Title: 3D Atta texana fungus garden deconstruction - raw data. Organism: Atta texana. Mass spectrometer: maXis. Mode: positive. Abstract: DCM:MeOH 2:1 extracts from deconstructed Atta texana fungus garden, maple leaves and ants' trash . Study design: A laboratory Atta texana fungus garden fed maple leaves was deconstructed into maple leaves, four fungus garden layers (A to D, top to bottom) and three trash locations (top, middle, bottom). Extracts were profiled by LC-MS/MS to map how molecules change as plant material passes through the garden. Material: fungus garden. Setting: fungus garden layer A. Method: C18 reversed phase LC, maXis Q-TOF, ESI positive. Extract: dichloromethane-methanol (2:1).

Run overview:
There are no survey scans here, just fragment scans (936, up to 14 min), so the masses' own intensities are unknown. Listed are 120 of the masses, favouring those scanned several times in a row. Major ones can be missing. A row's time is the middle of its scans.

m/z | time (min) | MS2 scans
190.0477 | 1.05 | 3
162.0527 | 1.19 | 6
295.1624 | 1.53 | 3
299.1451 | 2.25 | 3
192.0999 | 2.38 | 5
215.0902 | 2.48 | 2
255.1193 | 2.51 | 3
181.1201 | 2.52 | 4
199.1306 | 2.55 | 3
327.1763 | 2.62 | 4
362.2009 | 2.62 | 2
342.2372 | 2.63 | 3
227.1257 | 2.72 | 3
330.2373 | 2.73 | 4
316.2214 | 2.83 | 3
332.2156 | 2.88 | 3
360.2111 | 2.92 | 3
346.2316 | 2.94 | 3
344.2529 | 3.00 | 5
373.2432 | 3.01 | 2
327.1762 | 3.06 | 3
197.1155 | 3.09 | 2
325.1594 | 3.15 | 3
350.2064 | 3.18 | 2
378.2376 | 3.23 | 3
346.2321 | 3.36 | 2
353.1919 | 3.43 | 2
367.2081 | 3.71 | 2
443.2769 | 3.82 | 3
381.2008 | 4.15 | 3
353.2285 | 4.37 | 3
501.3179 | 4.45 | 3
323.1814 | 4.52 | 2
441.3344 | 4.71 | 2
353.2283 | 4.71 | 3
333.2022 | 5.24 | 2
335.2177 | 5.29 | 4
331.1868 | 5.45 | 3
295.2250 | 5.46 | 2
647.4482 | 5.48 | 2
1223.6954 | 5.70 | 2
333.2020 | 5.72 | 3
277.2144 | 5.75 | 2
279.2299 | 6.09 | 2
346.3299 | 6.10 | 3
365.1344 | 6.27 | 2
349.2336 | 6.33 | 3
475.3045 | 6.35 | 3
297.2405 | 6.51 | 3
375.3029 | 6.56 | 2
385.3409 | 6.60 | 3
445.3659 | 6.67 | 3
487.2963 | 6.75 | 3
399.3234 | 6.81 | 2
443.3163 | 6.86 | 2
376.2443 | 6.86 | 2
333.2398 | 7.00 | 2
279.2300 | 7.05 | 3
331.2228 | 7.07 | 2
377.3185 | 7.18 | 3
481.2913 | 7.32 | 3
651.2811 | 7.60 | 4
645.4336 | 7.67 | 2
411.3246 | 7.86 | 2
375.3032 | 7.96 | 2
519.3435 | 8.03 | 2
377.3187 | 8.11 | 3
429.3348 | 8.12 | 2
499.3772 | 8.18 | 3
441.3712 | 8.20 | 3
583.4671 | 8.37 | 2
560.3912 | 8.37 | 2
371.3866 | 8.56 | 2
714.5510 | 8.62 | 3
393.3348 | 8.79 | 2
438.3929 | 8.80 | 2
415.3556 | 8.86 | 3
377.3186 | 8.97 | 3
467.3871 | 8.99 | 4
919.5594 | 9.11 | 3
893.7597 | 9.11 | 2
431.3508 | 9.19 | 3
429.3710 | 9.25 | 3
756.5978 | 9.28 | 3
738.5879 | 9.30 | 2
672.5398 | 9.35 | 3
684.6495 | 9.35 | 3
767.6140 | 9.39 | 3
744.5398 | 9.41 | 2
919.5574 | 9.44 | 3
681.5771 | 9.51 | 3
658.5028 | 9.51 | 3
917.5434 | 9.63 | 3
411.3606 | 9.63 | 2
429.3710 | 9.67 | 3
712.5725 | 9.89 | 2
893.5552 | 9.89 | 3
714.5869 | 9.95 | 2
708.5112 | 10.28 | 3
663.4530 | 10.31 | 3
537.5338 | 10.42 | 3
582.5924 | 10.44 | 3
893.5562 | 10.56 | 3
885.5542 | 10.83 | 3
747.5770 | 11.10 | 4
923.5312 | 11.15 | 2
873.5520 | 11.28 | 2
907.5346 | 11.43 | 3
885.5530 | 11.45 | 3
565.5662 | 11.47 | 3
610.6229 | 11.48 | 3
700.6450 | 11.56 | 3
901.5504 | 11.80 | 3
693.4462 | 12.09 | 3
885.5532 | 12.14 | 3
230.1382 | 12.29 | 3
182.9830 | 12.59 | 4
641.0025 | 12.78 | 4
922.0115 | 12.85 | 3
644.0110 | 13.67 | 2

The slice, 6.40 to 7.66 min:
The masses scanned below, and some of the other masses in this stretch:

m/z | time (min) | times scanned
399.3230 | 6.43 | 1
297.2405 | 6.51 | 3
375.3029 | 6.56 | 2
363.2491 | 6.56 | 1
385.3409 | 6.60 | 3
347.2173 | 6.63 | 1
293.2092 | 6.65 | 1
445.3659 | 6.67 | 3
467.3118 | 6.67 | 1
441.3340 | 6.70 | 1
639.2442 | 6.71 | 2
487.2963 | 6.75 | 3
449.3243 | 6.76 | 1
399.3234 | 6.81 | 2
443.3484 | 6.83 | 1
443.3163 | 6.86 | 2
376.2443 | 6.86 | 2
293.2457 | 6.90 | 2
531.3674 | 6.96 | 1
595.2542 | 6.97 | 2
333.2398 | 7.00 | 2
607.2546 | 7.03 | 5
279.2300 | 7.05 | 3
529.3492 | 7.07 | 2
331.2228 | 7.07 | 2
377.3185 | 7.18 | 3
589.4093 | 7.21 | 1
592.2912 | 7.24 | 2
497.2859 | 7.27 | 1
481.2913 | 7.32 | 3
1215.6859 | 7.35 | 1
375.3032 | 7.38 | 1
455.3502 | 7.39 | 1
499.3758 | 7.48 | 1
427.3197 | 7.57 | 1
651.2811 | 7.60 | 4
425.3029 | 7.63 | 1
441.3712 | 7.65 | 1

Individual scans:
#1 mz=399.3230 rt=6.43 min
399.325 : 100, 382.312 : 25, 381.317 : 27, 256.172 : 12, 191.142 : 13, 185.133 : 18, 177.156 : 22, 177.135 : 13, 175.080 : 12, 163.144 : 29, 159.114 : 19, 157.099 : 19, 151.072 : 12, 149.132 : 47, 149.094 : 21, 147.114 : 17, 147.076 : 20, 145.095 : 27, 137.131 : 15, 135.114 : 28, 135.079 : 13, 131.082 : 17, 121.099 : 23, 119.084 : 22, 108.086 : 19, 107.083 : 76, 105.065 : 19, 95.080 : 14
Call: By mass alone: 163.144 C7H19N2O2+, 149.132 C11H17+, 147.076 C5H11N2O3+, 105.065 C3H9N2O2+.

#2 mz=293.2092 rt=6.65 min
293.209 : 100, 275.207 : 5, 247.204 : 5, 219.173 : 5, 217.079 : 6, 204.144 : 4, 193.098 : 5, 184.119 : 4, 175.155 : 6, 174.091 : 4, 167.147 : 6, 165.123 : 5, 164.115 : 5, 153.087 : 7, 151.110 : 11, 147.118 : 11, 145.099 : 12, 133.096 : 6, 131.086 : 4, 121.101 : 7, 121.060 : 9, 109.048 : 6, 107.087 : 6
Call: Ion formula probably C18H29O3+. This scan alone may not settle the call.

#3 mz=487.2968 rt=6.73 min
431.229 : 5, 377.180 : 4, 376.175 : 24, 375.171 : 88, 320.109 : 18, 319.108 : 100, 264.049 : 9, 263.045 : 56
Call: Tentatively CC(C)(C)c1cc2c(c(C(C)(C)C)c1)OP(=O)(O)Oc1c(cc(C(C)(C)C)cc1C(C)(C)C)C2 (C29H43O4P, [M+H]+).
Annotated peaks:
- m/z 375.171 C21H28O4P+
- m/z 319.108 C17H20O4P+
- m/z 263.045 C13H12O4P+
Structure candidates for C29H43O4P [M+H]+, most likely first:
- CC(C)(C)c1cc2c(c(C(C)(C)C)c1)OP(=O)(O)Oc1c(cc(C(C)(C)C)cc1C(C)(C)C)C2: 0.57
- other: 0.43

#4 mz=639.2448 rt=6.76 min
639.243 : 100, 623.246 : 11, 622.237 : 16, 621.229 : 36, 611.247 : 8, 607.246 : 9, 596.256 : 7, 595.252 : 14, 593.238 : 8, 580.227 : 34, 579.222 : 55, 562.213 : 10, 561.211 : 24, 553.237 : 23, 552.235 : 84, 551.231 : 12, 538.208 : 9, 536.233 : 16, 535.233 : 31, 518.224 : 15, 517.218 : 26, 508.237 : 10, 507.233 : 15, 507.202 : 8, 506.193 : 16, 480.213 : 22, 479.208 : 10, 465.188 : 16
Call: Ion C35H35N4O8+, likely [M+H]+ of C35H34N4O8; structure open. Class: Tetrapyrroles and derivatives.
Annotated peaks:
- m/z 639.243 C35H35N4O8+ precursor
- m/z 611.247 C34H35N4O7+
- m/z 595.252 C34H35N4O6+
- m/z 593.238 C34H33N4O6+
- m/z 579.222 C33H31N4O6+
- m/z 561.211 C33H29N4O5+
- m/z 551.231 C32H31N4O5+
- m/z 536.233 C33H32N2O5+•
- m/z 517.218 C29H31N3O6+•
- m/z 508.237 C32H32N2O4+•
- m/z 507.202 C30H27N4O4+
- m/z 506.193 C27H28N3O7+
- m/z 480.213 C26H30N3O6+
- m/z 465.188 C25H27N3O6+•

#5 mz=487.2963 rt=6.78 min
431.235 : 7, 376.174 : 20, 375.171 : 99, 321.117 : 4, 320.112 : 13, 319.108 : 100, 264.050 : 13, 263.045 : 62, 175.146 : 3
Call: Ion C29H44O4P+, likely [M+H]+ of C29H43O4P; structure open. This scan alone may not settle the call.
Annotated peaks:
- m/z 431.235 C25H36O4P+
- m/z 375.171 C21H28O4P+
- m/z 319.108 C17H20O4P+
Structure candidates for C29H43O4P [M+H]+, most likely first:
- CC(C)(C)c1cc2c(c(C(C)(C)C)c1)OP(=O)(O)Oc1c(cc(C(C)(C)C)cc1C(C)(C)C)C2: 0.16
- other: 0.84

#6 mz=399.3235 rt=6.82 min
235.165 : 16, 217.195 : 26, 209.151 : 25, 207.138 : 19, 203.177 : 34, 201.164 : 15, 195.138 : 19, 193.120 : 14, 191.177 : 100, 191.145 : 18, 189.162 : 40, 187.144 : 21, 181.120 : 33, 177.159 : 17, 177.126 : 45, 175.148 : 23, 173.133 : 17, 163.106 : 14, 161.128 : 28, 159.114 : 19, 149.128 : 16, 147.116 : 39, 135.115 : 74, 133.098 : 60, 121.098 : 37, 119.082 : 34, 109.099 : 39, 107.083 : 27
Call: Ion formula probably C27H43O2+. This scan alone may not settle the call. Some main peaks are unassigned, so the spectrum may be mixed.

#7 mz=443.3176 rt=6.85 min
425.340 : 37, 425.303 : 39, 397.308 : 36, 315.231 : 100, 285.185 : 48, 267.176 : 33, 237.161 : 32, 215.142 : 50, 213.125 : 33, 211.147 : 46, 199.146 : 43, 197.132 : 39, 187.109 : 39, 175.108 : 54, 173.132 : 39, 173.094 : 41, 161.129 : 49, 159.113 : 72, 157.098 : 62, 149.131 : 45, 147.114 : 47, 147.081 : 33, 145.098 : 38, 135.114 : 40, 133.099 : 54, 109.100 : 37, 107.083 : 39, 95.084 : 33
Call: Ion formula probably C28H43O4+. This scan alone may not settle the call. Some main peaks are unassigned, so the spectrum may be mixed.

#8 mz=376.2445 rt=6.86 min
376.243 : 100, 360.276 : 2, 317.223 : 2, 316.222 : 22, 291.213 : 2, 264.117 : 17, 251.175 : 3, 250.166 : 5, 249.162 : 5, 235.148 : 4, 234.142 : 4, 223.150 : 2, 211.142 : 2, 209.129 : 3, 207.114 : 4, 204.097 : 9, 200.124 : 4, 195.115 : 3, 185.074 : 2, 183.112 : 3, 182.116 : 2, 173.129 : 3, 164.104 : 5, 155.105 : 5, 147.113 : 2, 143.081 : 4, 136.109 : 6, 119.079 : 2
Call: By mass alone: 143.081 C6H11N2O2+.

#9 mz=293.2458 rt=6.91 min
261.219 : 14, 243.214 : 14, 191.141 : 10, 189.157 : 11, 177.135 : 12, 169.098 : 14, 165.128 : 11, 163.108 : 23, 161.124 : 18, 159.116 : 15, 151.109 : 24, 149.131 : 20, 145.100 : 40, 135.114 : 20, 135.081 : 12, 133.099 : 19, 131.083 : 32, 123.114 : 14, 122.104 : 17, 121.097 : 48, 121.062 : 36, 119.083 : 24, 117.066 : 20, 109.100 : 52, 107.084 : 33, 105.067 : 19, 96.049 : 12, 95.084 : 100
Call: Ion formula C19H33O2+; adduct and structure open. This scan alone may not settle the call.

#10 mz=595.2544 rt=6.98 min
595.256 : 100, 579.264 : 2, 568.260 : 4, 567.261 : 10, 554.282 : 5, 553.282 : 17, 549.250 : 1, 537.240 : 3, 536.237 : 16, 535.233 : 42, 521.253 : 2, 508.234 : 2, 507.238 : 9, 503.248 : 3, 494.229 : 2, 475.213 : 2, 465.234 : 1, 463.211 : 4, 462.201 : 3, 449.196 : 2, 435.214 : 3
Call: Ion C34H35N4O6+, likely [M+H]+ of C34H34N4O6; structure open. Class: Tetrapyrroles and derivatives.
Annotated peaks:
- m/z 595.256 C34H35N4O6+ precursor
- m/z 567.261 C33H35N4O5+
- m/z 535.233 C32H31N4O4+
- m/z 521.253 C32H33N4O3+
- m/z 507.238 C31H31N4O3+
- m/z 462.201 C26H28N3O5+

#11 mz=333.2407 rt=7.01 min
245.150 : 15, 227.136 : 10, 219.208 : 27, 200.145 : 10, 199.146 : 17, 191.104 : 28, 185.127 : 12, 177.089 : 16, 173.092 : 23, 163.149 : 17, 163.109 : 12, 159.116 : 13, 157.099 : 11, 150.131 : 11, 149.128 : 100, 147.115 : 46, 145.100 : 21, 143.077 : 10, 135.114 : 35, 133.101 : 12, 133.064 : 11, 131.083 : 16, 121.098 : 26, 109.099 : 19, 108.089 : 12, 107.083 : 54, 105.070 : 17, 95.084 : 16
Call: Ion formula probably C21H33O3+. This scan alone may not settle the call. Some main peaks are unassigned, so the spectrum may be mixed.

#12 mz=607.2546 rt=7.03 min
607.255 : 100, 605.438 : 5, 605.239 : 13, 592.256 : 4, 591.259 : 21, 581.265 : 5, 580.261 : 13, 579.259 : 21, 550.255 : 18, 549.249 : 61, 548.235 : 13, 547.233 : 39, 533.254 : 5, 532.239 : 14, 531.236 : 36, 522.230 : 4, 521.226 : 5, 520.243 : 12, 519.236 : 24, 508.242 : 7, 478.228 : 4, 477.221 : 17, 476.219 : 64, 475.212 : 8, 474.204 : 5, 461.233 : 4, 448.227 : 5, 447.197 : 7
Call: Ion formula probably C35H35N4O6+. This scan alone may not settle the call.
Annotated peaks:
- m/z 607.255 C35H35N4O6+ precursor
- m/z 579.259 C34H35N4O5+
- m/z 549.249 C33H33N4O4+
- m/z 547.233 C33H31N4O4+
- m/z 533.254 C33H33N4O3+
- m/z 478.228 C34H28N3+
- m/z 475.212 C30H27N4O2+
- m/z 448.227 C31H30NO2+
- m/z 447.197 C31H27O3+

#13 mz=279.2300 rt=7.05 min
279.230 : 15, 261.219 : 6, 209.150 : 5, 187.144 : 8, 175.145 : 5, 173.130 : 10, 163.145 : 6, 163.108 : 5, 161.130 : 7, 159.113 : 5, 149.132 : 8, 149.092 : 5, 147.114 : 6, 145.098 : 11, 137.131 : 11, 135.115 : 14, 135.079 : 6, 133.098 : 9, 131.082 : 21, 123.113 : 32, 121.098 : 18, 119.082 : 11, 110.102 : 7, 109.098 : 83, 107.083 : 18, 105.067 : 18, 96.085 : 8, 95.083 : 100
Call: Ion formula C18H31O2+; adduct and structure open. This scan alone may not settle the call. Some main peaks are unassigned, so the spectrum may be mixed.

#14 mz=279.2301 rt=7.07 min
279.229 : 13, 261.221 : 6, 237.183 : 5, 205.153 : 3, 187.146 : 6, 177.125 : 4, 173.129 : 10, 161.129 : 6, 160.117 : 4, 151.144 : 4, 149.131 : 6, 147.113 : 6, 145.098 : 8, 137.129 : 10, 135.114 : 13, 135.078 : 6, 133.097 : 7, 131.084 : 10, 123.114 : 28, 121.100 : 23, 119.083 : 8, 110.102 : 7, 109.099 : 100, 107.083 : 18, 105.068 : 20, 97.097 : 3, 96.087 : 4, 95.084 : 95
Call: Ion formula C18H31O2+; adduct and structure open. This scan alone may not settle the call. Some main peaks are unassigned, so the spectrum may be mixed.

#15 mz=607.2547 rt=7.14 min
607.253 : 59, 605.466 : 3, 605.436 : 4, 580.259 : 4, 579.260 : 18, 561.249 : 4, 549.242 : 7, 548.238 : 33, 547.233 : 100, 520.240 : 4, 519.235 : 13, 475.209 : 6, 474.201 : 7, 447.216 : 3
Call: Ion formula probably C35H35N4O6+. This scan alone may not settle the call.
Annotated peaks:
- m/z 607.253 C35H35N4O6+ precursor
- m/z 579.260 C34H35N4O5+
- m/z 547.233 C33H31N4O4+
- m/z 474.201 C27H28N3O5+

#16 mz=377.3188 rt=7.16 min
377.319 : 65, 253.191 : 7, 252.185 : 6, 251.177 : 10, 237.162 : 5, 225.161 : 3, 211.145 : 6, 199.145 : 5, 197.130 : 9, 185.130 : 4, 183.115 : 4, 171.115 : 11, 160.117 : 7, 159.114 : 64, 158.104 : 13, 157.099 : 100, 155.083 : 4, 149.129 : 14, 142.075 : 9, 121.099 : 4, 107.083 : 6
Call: Ion formula probably C28H41+. This scan alone may not settle the call. Some main peaks are unassigned, so the spectrum may be mixed.

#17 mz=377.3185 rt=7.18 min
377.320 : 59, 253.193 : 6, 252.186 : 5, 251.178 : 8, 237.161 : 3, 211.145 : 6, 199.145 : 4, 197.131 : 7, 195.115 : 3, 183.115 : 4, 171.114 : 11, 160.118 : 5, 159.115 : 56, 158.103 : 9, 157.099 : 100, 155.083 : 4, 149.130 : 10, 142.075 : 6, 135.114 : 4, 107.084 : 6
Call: Ion formula probably C28H41+. This scan alone may not settle the call. Some main peaks are unassigned, so the spectrum may be mixed.

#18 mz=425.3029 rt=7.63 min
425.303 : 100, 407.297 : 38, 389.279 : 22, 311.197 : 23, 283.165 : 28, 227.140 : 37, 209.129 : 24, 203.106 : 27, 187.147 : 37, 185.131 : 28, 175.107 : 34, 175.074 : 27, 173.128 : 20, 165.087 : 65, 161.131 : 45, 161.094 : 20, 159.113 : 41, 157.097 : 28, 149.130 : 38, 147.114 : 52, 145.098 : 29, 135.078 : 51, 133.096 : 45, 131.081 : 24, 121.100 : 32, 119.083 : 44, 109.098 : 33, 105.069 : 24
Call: By mass alone: 173.128 C8H17N2O2+, 157.097 C7H13N2O2+, 133.096 C5H13N2O2+, 131.081 C5H11N2O2+, 105.069 C8H9+.

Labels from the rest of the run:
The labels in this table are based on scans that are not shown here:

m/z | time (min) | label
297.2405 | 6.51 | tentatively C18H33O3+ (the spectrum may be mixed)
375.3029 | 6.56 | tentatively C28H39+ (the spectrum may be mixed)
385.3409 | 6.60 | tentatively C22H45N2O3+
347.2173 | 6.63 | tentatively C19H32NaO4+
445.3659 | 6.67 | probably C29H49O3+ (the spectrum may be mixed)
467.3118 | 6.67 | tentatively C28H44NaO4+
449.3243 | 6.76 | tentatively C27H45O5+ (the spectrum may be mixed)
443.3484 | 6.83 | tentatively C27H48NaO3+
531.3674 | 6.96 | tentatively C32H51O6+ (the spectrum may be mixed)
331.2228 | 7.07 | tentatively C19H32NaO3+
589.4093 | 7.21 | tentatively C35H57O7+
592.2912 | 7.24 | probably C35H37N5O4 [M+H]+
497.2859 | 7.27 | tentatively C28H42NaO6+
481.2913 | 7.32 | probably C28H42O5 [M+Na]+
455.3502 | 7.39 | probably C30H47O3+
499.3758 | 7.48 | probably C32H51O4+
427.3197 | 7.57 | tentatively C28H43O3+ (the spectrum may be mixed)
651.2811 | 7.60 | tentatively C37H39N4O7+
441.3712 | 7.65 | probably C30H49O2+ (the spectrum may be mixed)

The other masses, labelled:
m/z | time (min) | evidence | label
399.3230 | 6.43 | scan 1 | no label
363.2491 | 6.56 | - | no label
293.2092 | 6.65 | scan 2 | tentatively C18H29O3+
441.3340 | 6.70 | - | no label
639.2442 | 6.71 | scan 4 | probably C35H34N4O8 [M+H]+
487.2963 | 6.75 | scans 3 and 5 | tentatively CC(C)(C)c1cc2c(c(C(C)(C)C)c1)OP(=O)(O)Oc1c(cc(C(C)(C)C)cc1C(C)(C)C)C2, C29H43O4P [M+H]+, usually a lab contaminant
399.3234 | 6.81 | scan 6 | tentatively C27H43O2+ (the spectrum may be mixed)
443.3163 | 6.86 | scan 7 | tentatively C28H43O4+ (the spectrum may be mixed)
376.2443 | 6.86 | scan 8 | no label
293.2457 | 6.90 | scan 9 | probably C19H33O2+
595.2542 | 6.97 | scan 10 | probably C34H34N4O6 [M+H]+
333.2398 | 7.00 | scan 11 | tentatively C21H33O3+ (the spectrum may be mixed)
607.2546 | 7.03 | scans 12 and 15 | tentatively C35H35N4O6+
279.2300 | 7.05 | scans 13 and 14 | probably C18H31O2+ (the spectrum may be mixed)
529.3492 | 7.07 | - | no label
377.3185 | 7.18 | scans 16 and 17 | tentatively C28H41+ (the spectrum may be mixed)
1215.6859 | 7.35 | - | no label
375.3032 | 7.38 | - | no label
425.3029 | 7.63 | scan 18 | no label